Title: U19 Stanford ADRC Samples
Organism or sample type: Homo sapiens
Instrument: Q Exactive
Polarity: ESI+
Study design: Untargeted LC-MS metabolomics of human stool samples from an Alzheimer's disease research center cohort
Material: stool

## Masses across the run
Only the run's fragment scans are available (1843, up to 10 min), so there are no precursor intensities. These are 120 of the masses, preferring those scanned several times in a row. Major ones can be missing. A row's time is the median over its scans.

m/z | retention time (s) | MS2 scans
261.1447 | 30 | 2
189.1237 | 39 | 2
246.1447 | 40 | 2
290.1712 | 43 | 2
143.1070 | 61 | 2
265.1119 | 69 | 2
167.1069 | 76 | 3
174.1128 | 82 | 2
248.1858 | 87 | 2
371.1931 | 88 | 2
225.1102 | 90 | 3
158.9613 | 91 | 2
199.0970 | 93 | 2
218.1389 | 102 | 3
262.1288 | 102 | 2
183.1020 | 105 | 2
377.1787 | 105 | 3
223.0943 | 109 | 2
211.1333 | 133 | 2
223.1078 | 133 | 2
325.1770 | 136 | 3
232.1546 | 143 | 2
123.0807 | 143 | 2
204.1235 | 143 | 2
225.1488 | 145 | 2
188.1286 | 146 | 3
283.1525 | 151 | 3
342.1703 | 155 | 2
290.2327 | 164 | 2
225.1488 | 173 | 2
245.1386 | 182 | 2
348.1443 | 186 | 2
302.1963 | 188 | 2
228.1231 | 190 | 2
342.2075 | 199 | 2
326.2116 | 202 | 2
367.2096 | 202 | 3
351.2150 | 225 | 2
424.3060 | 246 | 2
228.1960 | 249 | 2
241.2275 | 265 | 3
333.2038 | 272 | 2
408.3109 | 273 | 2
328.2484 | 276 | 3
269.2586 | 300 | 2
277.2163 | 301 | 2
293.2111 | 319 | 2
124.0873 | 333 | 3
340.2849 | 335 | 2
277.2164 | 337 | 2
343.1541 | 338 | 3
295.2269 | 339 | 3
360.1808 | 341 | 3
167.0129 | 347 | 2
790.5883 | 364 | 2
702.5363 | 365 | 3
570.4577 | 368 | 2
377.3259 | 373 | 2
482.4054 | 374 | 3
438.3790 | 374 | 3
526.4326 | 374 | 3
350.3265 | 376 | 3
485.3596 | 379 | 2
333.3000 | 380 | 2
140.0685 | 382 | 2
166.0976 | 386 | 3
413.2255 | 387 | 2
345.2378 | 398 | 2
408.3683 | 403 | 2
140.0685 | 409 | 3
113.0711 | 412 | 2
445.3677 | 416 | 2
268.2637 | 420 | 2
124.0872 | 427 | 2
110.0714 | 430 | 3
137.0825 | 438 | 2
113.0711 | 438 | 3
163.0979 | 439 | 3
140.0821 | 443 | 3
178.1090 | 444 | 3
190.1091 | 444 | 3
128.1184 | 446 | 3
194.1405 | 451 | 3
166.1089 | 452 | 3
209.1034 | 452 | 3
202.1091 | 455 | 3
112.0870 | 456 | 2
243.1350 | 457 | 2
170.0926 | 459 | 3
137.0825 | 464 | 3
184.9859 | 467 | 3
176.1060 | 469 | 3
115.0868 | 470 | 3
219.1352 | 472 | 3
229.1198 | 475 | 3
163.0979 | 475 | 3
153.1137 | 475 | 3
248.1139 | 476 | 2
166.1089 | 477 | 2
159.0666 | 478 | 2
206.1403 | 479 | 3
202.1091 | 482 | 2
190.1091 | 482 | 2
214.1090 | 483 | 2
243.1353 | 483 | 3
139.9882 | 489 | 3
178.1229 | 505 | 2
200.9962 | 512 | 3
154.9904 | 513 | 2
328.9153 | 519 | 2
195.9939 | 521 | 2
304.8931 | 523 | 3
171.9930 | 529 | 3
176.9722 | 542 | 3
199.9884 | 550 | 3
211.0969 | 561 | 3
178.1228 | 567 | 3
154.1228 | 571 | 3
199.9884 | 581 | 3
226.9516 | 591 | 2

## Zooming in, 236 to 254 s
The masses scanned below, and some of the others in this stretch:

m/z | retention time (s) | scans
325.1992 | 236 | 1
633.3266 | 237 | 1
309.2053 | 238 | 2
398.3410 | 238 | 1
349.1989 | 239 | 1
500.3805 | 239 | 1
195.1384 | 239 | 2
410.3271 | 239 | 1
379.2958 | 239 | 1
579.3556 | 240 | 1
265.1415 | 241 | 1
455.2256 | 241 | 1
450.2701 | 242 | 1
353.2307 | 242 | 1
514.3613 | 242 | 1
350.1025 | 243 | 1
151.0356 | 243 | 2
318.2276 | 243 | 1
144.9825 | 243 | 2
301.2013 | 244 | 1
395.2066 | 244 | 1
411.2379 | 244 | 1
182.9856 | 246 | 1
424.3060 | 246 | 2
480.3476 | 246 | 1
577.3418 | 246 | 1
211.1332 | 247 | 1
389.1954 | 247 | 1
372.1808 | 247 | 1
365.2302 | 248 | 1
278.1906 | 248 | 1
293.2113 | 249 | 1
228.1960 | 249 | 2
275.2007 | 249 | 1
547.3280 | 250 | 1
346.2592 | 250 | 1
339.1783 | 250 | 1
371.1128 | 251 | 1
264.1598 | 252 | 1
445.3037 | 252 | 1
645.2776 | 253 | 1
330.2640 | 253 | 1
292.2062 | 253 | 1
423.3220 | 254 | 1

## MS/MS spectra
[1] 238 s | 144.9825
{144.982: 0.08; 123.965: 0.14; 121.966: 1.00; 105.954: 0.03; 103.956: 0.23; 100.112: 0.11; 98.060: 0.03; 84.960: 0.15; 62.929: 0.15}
Likely inorganic or metal-containing ion. (p = 0.80)

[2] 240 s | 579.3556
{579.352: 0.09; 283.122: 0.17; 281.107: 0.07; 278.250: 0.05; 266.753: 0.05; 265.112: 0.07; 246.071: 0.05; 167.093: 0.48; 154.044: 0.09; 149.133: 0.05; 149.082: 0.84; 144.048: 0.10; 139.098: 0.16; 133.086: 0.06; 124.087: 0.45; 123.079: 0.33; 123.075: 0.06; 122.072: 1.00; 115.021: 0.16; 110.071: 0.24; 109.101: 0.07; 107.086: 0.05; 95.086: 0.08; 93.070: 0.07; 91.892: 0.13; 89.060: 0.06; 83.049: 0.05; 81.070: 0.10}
By mass alone: 167.093 C7H11N4O+, 149.133 C11H17+, 149.082 C7H9N4+, 139.098 C6H11N4+, 133.086 C6H13O3+, 124.087 C6H10N3+, 122.072 C6H8N3+, 110.071 C5H8N3+, 109.101 C8H13+, 95.086 C7H11+, 93.070 C7H9+, 89.060 C4H9O2+, 83.049 C5H7O+, 81.070 C6H9+. No formula scored well. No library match.

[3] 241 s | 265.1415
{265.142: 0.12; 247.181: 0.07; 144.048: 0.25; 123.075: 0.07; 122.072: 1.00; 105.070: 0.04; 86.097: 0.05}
Ion formula C13H22NaO4+; adduct and structure open. Another ion of the same compound would help confirm this.

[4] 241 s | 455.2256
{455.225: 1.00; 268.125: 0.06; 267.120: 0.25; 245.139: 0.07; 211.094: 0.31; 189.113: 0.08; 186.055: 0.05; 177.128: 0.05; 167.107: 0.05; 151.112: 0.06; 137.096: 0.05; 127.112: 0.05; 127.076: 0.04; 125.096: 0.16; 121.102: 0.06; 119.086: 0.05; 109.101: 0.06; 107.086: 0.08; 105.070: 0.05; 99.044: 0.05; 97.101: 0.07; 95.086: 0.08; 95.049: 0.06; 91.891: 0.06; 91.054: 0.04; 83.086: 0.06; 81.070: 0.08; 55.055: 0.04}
Best ion formula, uncertain: C21H36NaO9+.
Peaks:
  55.055 = C4H7+
  81.070 = C6H9+
  83.086 = C6H11+
  91.054 = C7H7+
  95.049 = C6H7O+
  95.086 = C7H11+
  97.101 = C7H13+
  99.044 = C5H7O2+
  105.070 = C8H9+
  107.086 = C8H11+
  109.101 = C8H13+
  119.086 = C9H11+
  121.102 = C9H13+
  125.096 = C8H13O+
  127.076 = C7H11O2+
  127.112 = C8H15O+
  137.096 = C9H13O+
  151.112 = C10H15O+
  167.107 = C10H15O2+
  177.128 = C12H17O+
  189.113 = C9H17O4+
  211.094 = C9H16NaO4+
  245.139 = C12H21O5+
  267.120 = C12H20NaO5+
  455.225 = precursor

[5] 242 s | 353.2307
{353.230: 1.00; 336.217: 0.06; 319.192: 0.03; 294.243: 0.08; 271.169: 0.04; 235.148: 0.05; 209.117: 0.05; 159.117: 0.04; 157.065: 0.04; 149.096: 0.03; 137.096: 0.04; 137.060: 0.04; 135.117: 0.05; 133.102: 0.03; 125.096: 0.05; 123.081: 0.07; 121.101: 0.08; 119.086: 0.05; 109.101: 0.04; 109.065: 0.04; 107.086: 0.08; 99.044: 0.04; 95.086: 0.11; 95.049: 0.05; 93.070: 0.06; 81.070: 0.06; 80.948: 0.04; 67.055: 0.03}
Best ion formula, uncertain: C18H34NaO5+. A better scan would help confirm this. (p = 0.78).
Peaks:
  67.055 = C5H7+
  81.070 = C6H9+
  93.070 = C7H9+
  95.049 = C6H7O+
  95.086 = C7H11+
  99.044 = C5H7O2+
  107.086 = C8H11+
  109.065 = C7H9O+
  109.101 = C8H13+
  119.086 = C9H11+
  121.101 = C9H13+
  123.081 = C8H11O+
  125.096 = C8H13O+
  133.102 = C10H13+
  135.117 = C10H15+
  137.060 = C8H9O2+
  137.096 = C9H13O+
  149.096 = C10H13O+
  159.117 = C12H15+
  353.230 = precursor

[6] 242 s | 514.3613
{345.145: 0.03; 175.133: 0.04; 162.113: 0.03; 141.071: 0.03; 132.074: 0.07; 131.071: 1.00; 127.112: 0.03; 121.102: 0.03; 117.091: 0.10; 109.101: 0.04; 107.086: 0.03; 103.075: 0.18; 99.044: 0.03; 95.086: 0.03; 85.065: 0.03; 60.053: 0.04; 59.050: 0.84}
Ion C24H52NO10+, likely [M+NH4]+ of C24H48O10; structure open. (p = 0.94).
Peaks:
  59.050 = C3H7O+
  103.075 = C5H11O2+
  117.091 = C6H13O2+
  131.071 = C6H11O3+
Ranked candidates for C24H48O10 [M+NH4]+:
  CC(O)COC(C)COC(C)COC(C)COC(C)COC(C)COC(C)COC(C)C(=O)O (in silico), p=0.16
  CC(O)COC(C)COC(C)COC(C)C(=O)OC(C)COC(C)COC(C)COC(C)CO, p=0.08
  CC(O)COC(C)COC(C)COC(C)COC(C)COC(C)COC(C)COCCC(=O)O, p=0.04
  other, p=0.72

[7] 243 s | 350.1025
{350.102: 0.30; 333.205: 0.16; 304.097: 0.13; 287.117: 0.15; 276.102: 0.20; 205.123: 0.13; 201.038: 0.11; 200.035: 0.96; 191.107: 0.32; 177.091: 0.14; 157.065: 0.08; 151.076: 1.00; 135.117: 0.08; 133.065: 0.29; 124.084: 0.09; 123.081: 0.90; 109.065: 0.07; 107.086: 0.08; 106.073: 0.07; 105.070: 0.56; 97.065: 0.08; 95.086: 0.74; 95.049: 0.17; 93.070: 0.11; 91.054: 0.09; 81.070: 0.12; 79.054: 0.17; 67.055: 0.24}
Level 4: C20H15NO5 | [M+H]+.
Peaks:
  67.055 = C5H7+
  79.054 = C6H7+
  81.070 = C6H9+
  91.054 = C7H7+
  93.070 = C7H9+
  95.049 = C6H7O+
  97.065 = C6H9O+
  105.070 = C8H9+
  109.065 = C7H9O+
  133.065 = C9H9O+
  157.065 = C11H9O+
  200.035 = C11H6NO3+
  276.102 = C18H14NO2+
  304.097 = C19H14NO3+
  350.102 = precursor

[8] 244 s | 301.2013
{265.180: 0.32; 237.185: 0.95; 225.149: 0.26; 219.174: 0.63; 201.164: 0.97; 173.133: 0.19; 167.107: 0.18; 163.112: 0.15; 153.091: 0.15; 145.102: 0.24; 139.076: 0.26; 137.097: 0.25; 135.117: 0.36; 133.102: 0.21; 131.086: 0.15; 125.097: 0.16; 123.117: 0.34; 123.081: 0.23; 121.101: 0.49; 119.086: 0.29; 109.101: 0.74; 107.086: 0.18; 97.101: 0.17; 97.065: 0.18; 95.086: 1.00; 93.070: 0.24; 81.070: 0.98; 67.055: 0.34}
Level 3: related to the [M+H]+ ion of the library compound, O=C(O)CCCCCCCCCCC(=O)CCCCC(=O)O, with -CH2 (-14.0157 Da). Ion C16H29O5+, neutral C16H28O5. The link is tentative.
Peaks:
  67.055 = C5H7+
  81.070 = C6H9+
  93.070 = C7H9+
  95.086 = C7H11+
  97.065 = C6H9O+
  97.101 = C7H13+
  107.086 = C8H11+
  109.101 = C8H13+
  119.086 = C9H11+
  121.101 = C9H13+
  123.081 = C8H11O+
  123.117 = C9H15+
  131.086 = C10H11+
  133.102 = C10H13+
  135.117 = C10H15+
  137.097 = C9H13O+
  145.102 = C11H13+
  163.112 = C11H15O+
  173.133 = C13H17+
  201.164 = C15H21+
  219.174 = C15H23O+
  237.185 = C15H25O2+
  265.180 = C16H25O3+

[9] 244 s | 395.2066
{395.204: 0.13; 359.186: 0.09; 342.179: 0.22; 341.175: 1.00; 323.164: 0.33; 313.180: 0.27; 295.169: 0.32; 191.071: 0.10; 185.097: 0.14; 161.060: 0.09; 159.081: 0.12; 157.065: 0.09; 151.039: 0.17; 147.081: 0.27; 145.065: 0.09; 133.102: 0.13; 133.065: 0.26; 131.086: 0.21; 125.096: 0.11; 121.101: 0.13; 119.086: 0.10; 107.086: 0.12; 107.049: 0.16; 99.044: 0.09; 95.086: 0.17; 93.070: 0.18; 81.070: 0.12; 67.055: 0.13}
Ion C21H31O7+, likely [M+H]+ of C21H30O7; structure open. (p = 0.97).
Peaks:
  67.055 = C5H7+
  81.070 = C6H9+
  93.070 = C7H9+
  95.086 = C7H11+
  99.044 = C5H7O2+
  107.049 = C7H7O+
  107.086 = C8H11+
  119.086 = C9H11+
  121.101 = C9H13+
  125.096 = C8H13O+
  131.086 = C10H11+
  133.065 = C9H9O+
  133.102 = C10H13+
  145.065 = C10H9O+
  147.081 = C10H11O+
  151.039 = C8H7O3+
  157.065 = C11H9O+
  159.081 = C11H11O+
  161.060 = C10H9O2+
  185.097 = C13H13O+
  191.071 = C11H11O3+
  295.169 = C20H23O2+
  313.180 = C20H25O3+
  323.164 = C21H23O3+
  341.175 = C21H25O4+
  359.186 = C21H27O5+
  395.204 = precursor

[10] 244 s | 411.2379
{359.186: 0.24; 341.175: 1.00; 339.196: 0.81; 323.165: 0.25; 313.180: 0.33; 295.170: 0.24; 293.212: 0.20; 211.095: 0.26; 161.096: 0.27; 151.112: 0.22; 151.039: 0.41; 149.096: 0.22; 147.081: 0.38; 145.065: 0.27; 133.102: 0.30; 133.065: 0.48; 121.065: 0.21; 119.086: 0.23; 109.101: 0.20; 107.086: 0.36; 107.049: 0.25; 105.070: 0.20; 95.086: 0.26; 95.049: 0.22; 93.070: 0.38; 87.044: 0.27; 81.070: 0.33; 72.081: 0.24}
Ion C22H35O7+, likely [M+H]+ of C22H34O7; structure open. (p = 0.90).
Peaks:
  81.070 = C6H9+
  87.044 = C4H7O2+
  93.070 = C7H9+
  95.049 = C6H7O+
  95.086 = C7H11+
  105.070 = C8H9+
  107.049 = C7H7O+
  107.086 = C8H11+
  109.101 = C8H13+
  119.086 = C9H11+
  121.065 = C8H9O+
  133.065 = C9H9O+
  133.102 = C10H13+
  145.065 = C10H9O+
  147.081 = C10H11O+
  149.096 = C10H13O+
  151.039 = C8H7O3+
  151.112 = C10H15O+
  161.096 = C11H13O+
  293.212 = C18H29O3+
  295.170 = C20H23O2+
  313.180 = C20H25O3+
  323.165 = C21H23O3+
  339.196 = C22H27O3+
  341.175 = C21H25O4+
  359.186 = C21H27O5+

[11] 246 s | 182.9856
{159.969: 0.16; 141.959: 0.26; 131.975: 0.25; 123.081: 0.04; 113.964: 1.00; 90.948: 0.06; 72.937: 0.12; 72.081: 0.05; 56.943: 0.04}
Likely inorganic or metal-containing ion. (p = 0.80)

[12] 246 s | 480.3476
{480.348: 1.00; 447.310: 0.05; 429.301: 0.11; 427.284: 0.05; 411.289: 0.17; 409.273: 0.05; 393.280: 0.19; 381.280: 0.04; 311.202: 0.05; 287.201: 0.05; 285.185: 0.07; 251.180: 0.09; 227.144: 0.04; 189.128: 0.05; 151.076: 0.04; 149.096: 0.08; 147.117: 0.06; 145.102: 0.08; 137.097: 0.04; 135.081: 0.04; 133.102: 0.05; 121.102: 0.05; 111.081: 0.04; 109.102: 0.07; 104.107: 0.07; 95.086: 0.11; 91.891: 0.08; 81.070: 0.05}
Best ion formula, uncertain: C31H46NO3+. (p = 0.57).
Peaks:
  81.070 = C6H9+
  95.086 = C7H11+
  104.107 = C5H14NO+
  109.102 = C8H13+
  111.081 = C7H11O+
  121.102 = C9H13+
  133.102 = C10H13+
  135.081 = C9H11O+
  137.097 = C9H13O+
  145.102 = C11H13+
  147.117 = C11H15+
  149.096 = C10H13O+
  151.076 = C9H11O2+
  189.128 = C13H17O+
  227.144 = C16H19O+
  251.180 = C19H23+
  285.185 = C19H25O2+
  287.201 = C19H27O2+
  311.202 = C21H27O2+
  381.280 = C26H37O2+
  393.280 = C27H37O2+
  409.273 = C27H37O3+
  411.289 = C27H39O3+
  480.348 = precursor

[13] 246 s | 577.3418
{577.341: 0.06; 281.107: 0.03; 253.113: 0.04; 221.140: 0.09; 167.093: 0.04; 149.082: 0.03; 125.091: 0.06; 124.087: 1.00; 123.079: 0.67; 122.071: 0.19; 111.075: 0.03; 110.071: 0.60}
By mass alone: 124.087 C6H10N3+, 122.071 C6H8N3+, 110.071 C5H8N3+. Candidate ion formulas, none certain: C30H49N4O5S+, score 0.17. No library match.

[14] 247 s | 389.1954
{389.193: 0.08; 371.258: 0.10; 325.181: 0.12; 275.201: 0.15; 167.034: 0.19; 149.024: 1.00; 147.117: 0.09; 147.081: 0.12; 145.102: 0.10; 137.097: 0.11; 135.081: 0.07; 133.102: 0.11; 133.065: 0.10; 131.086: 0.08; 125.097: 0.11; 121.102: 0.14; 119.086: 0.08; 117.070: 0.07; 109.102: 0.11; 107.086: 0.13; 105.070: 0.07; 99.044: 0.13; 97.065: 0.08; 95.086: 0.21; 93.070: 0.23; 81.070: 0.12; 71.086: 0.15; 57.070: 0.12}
Best ion formula, uncertain: C20H30NaO6+. A better scan would help confirm this. (p = 0.52).
Peaks:
  57.070 = C4H9+
  71.086 = C5H11+
  81.070 = C6H9+
  93.070 = C7H9+
  95.086 = C7H11+
  97.065 = C6H9O+
  99.044 = C5H7O2+
  105.070 = C8H9+
  107.086 = C8H11+
  109.102 = C8H13+
  117.070 = C9H9+
  119.086 = C9H11+
  121.102 = C9H13+
  125.097 = C8H13O+
  131.086 = C10H11+
  133.065 = C9H9O+
  133.102 = C10H13+
  135.081 = C9H11O+
  137.097 = C9H13O+
  145.102 = C11H13+
  147.081 = C10H11O+
  147.117 = C11H15+
  149.024 = C8H5O3+
  167.034 = C8H7O4+
  275.201 = C18H27O2+
  389.193 = precursor

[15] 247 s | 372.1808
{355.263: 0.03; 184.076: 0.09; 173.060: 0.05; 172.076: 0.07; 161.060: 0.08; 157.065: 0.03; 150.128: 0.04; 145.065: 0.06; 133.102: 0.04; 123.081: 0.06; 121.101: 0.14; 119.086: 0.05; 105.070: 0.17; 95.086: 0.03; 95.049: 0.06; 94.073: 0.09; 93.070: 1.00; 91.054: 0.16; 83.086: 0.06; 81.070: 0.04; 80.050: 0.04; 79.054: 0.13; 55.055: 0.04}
Best ion formula, uncertain: C21H26NO5+. (p = 0.82).
Peaks:
  79.054 = C6H7+
  80.050 = C5H6N+
  81.070 = C6H9+
  83.086 = C6H11+
  91.054 = C7H7+
  93.070 = C7H9+
  95.049 = C6H7O+
  105.070 = C8H9+
  119.086 = C9H11+
  121.101 = C9H13+
  123.081 = C8H11O+
  145.065 = C10H9O+
  161.060 = C10H9O2+
  172.076 = C11H10NO+
  173.060 = C11H9O2+
  184.076 = C12H10NO+

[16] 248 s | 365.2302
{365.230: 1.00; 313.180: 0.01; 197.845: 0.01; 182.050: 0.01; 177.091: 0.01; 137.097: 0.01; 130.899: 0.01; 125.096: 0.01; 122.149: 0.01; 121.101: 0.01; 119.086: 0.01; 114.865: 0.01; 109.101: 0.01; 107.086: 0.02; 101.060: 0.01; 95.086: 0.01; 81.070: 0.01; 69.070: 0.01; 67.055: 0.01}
Best ion formula, uncertain: C19H34NaO5+. Another ion of the same compound would help confirm this. (p = 0.66).
Peaks:
  67.055 = C5H7+
  69.070 = C5H9+
  81.070 = C6H9+
  95.086 = C7H11+
  101.060 = C5H9O2+
  107.086 = C8H11+
  109.101 = C8H13+
  119.086 = C9H11+
  121.101 = C9H13+
  125.096 = C8H13O+
  137.097 = C9H13O+
  177.091 = C11H13O2+
  365.230 = precursor

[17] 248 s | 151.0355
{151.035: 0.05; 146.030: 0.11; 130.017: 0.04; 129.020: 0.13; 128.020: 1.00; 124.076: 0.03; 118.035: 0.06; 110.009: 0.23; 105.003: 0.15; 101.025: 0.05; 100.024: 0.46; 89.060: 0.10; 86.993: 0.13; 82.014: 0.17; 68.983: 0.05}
Reads as magnesium adduct ion (MgC5H7N2O2+). (p = 0.79)

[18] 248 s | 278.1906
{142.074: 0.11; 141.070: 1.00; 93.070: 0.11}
Lipid *NCc1cccc2ccccc12 with * = one 9:3 alkyl chain (C20H23N, [M+H]+), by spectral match. The chain is known only by its carbons and double bonds.
Peaks:
  93.070 = C7H9+
  141.070 = C11H9+

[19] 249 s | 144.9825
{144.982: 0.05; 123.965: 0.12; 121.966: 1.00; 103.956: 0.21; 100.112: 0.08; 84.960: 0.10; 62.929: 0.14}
Likely inorganic or metal-containing ion. (p = 0.80)

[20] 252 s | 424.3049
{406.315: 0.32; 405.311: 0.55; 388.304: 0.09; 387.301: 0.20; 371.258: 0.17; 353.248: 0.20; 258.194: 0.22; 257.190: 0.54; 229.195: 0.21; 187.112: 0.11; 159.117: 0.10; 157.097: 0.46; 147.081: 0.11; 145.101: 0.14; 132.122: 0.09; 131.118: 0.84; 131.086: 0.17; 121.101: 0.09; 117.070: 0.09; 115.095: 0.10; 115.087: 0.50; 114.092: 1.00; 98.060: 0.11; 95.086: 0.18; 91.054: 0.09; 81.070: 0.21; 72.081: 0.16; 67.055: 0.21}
Best ion formula, uncertain: C24H42NO5+. A better scan would help confirm this. Much of the strong signal is not assigned to this ion.

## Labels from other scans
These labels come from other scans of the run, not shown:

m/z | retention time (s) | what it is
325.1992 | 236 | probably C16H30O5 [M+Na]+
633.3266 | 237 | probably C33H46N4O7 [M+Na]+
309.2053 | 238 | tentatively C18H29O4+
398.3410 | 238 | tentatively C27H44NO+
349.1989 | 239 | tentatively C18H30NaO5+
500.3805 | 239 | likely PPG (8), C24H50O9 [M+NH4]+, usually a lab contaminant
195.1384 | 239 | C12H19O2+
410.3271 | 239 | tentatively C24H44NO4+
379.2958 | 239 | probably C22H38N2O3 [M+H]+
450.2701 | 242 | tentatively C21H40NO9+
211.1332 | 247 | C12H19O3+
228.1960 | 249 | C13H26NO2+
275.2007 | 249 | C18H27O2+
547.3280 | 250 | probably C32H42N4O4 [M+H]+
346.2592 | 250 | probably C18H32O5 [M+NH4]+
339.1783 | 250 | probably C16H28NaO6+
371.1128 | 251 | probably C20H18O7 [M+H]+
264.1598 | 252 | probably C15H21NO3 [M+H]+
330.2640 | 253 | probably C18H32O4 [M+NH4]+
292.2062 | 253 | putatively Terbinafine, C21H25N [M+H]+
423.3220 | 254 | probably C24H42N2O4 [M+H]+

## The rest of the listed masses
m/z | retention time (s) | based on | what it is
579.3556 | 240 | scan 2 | not assigned
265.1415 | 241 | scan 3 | probably C13H22NaO4+
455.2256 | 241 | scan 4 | tentatively C21H36NaO9+
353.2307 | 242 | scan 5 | tentatively C18H34NaO5+
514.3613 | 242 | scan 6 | probably C24H48O10 [M+NH4]+
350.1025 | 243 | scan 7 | probably C20H15NO5 [M+H]+
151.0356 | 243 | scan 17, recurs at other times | probably a magnesium adduct ion (perhaps background, or a peak's tail)
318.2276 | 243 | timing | probably [M+NH4]+ of the molecule that gives 301.2013 (C16H28O5)
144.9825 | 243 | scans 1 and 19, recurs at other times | probably an inorganic or metal-containing ion (perhaps background, or a peak's tail)
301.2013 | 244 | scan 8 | probably C16H28O5 [M+H]+
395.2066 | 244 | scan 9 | probably C21H30O7 [M+H]+
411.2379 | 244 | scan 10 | probably C22H34O7 [M+H]+
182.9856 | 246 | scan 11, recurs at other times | probably an inorganic or metal-containing ion (perhaps background, or a peak's tail)
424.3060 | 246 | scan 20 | tentatively C24H42NO5+ (the spectrum may be mixed)
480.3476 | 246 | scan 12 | tentatively C31H46NO3+
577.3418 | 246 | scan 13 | not assigned
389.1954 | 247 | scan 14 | tentatively C20H30NaO6+
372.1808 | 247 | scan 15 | tentatively C21H26NO5+
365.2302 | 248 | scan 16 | tentatively C19H34NaO5+
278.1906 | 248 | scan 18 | probably C20H23N [M+H]+
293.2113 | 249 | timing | probably [M+H-2H2O]+ of the molecule that gives 346.2592 (C18H32O5)
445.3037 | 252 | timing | probably [M+Na]+ of the molecule that gives 423.3220 (C24H42N2O4)
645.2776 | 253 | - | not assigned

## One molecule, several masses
- At 244 s, 2 masses probably come from one molecule, C16H28O5: 301.2013 [M+H]+ and 318.2276 [M+NH4]+.
- At 250 s, 2 masses probably come from one molecule, C18H32O5: 346.2592 [M+NH4]+ and 293.2113 [M+H-2H2O]+.
- At 254 s, 2 masses probably come from one molecule, C24H42N2O4: 423.3220 [M+H]+ and 445.3037 [M+Na]+.